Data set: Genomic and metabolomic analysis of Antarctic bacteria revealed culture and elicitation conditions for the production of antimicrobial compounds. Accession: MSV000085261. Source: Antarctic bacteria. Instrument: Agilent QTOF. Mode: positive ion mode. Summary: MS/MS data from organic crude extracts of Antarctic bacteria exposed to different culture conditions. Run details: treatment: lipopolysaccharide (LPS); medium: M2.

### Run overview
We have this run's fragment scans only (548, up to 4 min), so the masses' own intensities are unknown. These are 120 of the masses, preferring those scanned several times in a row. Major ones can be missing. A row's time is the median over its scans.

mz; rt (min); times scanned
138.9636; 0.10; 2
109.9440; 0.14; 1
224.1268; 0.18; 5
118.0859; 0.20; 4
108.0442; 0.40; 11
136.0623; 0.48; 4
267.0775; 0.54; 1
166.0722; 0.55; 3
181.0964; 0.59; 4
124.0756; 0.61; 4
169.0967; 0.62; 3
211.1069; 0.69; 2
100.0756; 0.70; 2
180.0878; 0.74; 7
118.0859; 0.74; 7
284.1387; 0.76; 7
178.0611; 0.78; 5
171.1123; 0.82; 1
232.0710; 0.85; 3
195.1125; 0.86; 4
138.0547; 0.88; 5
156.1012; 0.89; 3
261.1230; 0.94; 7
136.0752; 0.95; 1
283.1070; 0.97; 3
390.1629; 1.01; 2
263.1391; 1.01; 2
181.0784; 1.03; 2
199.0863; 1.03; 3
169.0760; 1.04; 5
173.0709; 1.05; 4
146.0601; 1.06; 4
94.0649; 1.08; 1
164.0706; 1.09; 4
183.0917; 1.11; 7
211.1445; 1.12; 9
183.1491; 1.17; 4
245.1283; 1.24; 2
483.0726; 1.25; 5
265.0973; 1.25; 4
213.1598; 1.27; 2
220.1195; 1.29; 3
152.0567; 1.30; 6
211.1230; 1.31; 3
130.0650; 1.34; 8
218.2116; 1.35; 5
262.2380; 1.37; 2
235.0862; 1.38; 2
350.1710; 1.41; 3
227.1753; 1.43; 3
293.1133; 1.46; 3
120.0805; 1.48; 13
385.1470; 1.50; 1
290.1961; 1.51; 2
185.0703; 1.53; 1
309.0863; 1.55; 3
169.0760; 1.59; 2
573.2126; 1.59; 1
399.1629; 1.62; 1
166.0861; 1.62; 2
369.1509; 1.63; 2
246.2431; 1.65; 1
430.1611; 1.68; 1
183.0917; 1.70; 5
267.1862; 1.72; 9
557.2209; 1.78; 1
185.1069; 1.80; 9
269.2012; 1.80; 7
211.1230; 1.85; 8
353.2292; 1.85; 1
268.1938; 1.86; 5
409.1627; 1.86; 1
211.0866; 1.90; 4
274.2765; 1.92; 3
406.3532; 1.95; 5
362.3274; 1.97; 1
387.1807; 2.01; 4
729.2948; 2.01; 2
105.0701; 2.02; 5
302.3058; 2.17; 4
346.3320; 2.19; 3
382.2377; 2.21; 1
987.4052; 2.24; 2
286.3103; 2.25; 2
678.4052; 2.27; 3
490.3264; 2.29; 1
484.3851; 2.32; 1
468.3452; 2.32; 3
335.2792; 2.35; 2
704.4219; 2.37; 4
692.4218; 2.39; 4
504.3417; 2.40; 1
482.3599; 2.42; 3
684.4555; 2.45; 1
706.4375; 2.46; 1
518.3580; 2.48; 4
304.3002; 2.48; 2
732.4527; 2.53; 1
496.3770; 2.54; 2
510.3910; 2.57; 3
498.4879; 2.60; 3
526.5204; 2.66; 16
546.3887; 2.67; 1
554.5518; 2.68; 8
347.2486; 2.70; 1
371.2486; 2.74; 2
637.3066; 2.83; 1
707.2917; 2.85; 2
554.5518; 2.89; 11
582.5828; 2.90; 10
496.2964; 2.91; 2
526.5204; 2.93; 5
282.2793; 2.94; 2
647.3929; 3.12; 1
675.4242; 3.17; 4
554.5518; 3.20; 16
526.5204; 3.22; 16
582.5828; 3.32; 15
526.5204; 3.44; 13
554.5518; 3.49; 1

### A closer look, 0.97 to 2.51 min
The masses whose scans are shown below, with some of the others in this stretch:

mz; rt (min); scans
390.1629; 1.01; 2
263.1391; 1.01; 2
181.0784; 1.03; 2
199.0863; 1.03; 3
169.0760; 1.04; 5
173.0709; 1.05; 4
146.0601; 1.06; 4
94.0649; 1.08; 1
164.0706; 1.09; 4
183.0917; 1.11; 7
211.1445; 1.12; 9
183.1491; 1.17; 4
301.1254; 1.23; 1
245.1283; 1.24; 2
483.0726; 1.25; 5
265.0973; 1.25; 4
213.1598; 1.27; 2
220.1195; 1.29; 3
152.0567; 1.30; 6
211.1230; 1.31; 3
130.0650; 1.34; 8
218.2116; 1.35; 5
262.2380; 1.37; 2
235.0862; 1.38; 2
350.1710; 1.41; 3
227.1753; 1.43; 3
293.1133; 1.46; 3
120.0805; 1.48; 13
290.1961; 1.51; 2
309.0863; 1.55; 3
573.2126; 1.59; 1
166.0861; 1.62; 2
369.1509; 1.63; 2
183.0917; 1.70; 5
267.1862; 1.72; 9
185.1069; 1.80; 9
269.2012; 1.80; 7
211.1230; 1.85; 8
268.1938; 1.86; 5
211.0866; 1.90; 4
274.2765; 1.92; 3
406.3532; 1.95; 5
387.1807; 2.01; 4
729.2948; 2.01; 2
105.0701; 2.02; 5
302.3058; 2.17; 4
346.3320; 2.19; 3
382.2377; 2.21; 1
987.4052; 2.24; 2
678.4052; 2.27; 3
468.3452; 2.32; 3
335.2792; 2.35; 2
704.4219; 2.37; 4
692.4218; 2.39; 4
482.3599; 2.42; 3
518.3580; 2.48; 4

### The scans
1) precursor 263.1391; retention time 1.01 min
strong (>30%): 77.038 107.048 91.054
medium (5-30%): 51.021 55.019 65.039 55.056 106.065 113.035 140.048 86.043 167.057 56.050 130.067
Fragments: 107.048 C7H7O+, 91.054 C7H7+, 77.038 C6H5+, 65.039 C5H5+, 55.019 C3H3O+, 51.021 C4H3+. Ion C14H19N2O3+, likely [M+H]+ of C14H18N2O3; structure open.

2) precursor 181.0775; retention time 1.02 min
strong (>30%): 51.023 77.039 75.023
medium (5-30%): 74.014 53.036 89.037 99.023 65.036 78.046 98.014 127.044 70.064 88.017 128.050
Composition C12H9N2+; not identified further.

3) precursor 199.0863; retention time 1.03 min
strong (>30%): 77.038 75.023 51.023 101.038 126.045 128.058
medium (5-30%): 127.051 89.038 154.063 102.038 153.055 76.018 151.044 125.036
Assigned product ions: 101.038 C8H5+, 89.038 C7H5+, 77.038 C6H5+, 51.023 C4H3+. Ion C12H11N2O+, likely [M+H]+ of C12H10N2O; structure open.

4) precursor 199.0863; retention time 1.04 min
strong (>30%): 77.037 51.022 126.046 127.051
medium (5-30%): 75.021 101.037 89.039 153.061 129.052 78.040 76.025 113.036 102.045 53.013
Ion C12H11N2O+, likely [M+H]+ of C12H10N2O; structure open.

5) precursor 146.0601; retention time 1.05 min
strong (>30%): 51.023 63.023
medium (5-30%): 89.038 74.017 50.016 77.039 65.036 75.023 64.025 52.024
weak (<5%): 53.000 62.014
Composition C9H8NO+; not identified further.

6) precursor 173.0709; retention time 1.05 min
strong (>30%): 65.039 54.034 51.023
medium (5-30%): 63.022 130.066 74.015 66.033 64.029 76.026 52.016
Ion C10H9N2O+, likely [M+H]+ of C10H8N2O; structure open.

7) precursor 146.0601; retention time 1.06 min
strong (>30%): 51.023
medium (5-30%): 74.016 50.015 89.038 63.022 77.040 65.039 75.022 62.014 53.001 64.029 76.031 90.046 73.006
Assigned product ions: 89.038 C7H5+, 77.040 C6H5+, 65.039 C5H5+, 63.022 C5H3+, 53.001 C3HO+, 51.023 C4H3+. Composition C9H8NO+; not identified further.

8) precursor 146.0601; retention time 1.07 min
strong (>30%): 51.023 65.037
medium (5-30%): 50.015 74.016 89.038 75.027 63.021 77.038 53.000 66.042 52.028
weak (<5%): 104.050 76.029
Composition C9H8NO+; not identified further.

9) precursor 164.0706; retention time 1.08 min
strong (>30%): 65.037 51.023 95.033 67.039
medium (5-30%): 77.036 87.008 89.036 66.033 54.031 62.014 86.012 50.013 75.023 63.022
Composition C9H10NO2+; not identified further.

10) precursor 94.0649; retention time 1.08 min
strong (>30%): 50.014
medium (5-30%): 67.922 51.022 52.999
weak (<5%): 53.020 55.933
Composition C6H8N+; not identified further.

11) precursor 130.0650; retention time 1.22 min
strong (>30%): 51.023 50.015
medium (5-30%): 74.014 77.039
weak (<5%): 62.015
Assigned product ions: 77.039 C6H5+, 51.023 C4H3+. C9H7N, seen as [M+H]+. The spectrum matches Quinoline, c1ccc2ncccc2c1 (MSI level 2).

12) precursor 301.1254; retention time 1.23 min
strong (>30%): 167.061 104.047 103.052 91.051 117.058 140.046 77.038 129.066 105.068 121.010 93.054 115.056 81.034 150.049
By mass alone: 93.054 C3H9O3+.

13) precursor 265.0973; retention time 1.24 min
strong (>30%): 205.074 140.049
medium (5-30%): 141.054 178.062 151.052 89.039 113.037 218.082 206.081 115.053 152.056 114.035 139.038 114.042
Assigned product ions: 205.074 C14H9N2+, 151.052 C12H7+, 140.049 C10H6N+. Ion C16H13N2O2+, likely [M+H]+ of C16H12N2O2; structure open.
Structure candidates for C16H12N2O2 [M+H]+, most likely first:
- 22% Perlolyrine, OCc1ccc(-c2nccc3c2[nH]c2ccccc23)o1
- 7% 2-(1H-indolizino[8,7-b]indol-2-yl)acetic acid, O=C(O)CC1=Cn2ccc3c4ccccc4nc-3c2C1
- 3% [2-(9H-pyrido[3,4-b]indol-1-yl)furan-3-yl]methanol, OCc1ccoc1-c1nccc2c1[nH]c1ccccc12
- 68% something else

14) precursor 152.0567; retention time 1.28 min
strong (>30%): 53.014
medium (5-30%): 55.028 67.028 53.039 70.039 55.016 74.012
Composition C5H6N5O+; not identified further.

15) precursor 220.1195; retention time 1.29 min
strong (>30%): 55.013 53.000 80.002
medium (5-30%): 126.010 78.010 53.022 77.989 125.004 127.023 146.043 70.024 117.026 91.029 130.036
Tentative composition C10H14N5O+. This scan alone may not settle the call. Some main peaks are unassigned, so the spectrum may be mixed.

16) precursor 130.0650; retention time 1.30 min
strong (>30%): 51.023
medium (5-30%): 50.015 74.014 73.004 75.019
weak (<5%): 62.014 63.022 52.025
[M+H]+ of Quinoline (C9H7N); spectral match. c1cccc2ncccc12

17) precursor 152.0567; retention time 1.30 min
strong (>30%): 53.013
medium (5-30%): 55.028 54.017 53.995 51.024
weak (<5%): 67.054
Composition C5H6N5O+; not identified further.

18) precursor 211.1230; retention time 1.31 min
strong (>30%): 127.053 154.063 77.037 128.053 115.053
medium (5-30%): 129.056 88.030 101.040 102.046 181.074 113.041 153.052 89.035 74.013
Ion C14H15N2+, likely [M+H]+ of C14H14N2; structure open.
Structure candidates for C14H14N2 [M+H]+, most likely first:
- 41% 1-propyl-9H-pyrido[3,4-b]indole, CCCc1nccc2c1[nH]c1ccccc12
- 59% something else

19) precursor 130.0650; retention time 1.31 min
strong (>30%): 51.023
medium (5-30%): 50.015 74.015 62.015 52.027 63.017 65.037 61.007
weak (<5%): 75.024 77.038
Characteristic ions: 77.038 phenyl. Level 2: Quinoline | C9H7N | [M+H]+ | c1ccc2ncccc2c1 Isomers are not excluded.

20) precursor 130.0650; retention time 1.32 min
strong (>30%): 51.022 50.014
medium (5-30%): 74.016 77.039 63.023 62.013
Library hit: Quinoline; C9H7N; [M+H]+; c1ccc2ncccc2c1.

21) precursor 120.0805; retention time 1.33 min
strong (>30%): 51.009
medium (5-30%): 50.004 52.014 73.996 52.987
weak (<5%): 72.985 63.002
Composition C8H10N+; not identified further.

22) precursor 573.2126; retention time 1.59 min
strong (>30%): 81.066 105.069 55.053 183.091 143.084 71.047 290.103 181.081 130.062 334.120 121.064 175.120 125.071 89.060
By mass alone: 89.060 C4H9O2+, 55.053 C4H7+.

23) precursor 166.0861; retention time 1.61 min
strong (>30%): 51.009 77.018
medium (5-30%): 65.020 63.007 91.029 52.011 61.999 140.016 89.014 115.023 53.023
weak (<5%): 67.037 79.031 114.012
Ion C9H12NO2+, likely [M+H]+ of C9H11NO2; structure open. Some main peaks are unassigned, so the spectrum may be mixed.

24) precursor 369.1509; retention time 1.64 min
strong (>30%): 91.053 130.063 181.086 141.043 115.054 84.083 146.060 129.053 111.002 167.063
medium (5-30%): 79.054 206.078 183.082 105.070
By mass alone: 115.054 C9H7+, 105.070 C8H9+.

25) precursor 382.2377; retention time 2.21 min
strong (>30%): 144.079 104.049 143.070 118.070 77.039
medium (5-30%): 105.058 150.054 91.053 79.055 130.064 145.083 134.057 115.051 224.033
Tentative composition C24H32NO3+.

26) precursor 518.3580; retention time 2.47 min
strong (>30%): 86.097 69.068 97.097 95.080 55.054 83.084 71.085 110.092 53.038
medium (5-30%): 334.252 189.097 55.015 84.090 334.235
Tentative composition C27H53NO6P+. This ion alone may not settle the call.

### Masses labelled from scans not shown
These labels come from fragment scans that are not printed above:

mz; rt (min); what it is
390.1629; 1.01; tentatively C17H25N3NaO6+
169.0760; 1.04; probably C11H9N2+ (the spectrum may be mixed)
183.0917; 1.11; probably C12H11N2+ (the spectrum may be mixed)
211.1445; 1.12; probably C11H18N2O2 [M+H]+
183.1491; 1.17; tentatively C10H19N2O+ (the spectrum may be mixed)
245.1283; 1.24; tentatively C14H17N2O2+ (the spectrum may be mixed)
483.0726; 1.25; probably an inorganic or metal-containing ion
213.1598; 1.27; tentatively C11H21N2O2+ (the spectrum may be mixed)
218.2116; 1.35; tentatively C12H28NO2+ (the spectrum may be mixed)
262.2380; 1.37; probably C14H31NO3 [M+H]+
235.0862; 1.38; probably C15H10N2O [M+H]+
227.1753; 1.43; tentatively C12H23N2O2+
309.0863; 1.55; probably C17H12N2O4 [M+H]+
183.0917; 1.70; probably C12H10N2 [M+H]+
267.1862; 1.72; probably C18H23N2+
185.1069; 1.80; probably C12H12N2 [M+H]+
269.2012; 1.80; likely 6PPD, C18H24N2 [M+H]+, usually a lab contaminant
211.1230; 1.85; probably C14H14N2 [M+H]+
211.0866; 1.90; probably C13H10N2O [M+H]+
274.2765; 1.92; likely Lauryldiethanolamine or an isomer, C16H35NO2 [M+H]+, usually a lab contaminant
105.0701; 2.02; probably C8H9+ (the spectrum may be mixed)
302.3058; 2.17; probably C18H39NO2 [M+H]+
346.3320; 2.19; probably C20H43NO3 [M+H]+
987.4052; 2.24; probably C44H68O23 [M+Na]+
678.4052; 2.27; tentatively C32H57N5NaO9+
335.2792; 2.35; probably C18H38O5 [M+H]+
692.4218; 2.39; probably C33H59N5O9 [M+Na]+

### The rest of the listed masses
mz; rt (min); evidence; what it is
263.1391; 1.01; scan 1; probably C14H18N2O3 [M+H]+
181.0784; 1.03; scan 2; C12H9N2+
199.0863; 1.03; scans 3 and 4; probably C12H10N2O [M+H]+
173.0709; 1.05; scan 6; probably C10H8N2O [M+H]+
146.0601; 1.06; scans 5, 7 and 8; C9H8NO+
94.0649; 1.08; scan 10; C6H8N+
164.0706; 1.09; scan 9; C9H10NO2+
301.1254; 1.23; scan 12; no label
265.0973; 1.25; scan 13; probably C16H12N2O2 [M+H]+
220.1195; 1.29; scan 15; tentatively C10H14N5O+ (the spectrum may be mixed)
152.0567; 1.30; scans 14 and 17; C5H6N5O+
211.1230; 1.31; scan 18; probably C14H14N2 [M+H]+
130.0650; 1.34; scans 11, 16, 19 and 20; putatively Quinoline, C9H7N [M+H]+
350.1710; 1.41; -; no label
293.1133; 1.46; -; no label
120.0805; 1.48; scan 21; C8H10N+
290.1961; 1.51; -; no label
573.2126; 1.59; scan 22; no label
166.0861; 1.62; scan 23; probably C9H11NO2 [M+H]+ (the spectrum may be mixed)
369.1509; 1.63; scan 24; no label
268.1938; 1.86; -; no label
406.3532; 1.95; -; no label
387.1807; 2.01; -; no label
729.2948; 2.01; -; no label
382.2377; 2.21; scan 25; tentatively C24H32NO3+
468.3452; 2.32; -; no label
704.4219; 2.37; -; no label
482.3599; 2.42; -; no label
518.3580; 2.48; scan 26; tentatively C27H53NO6P+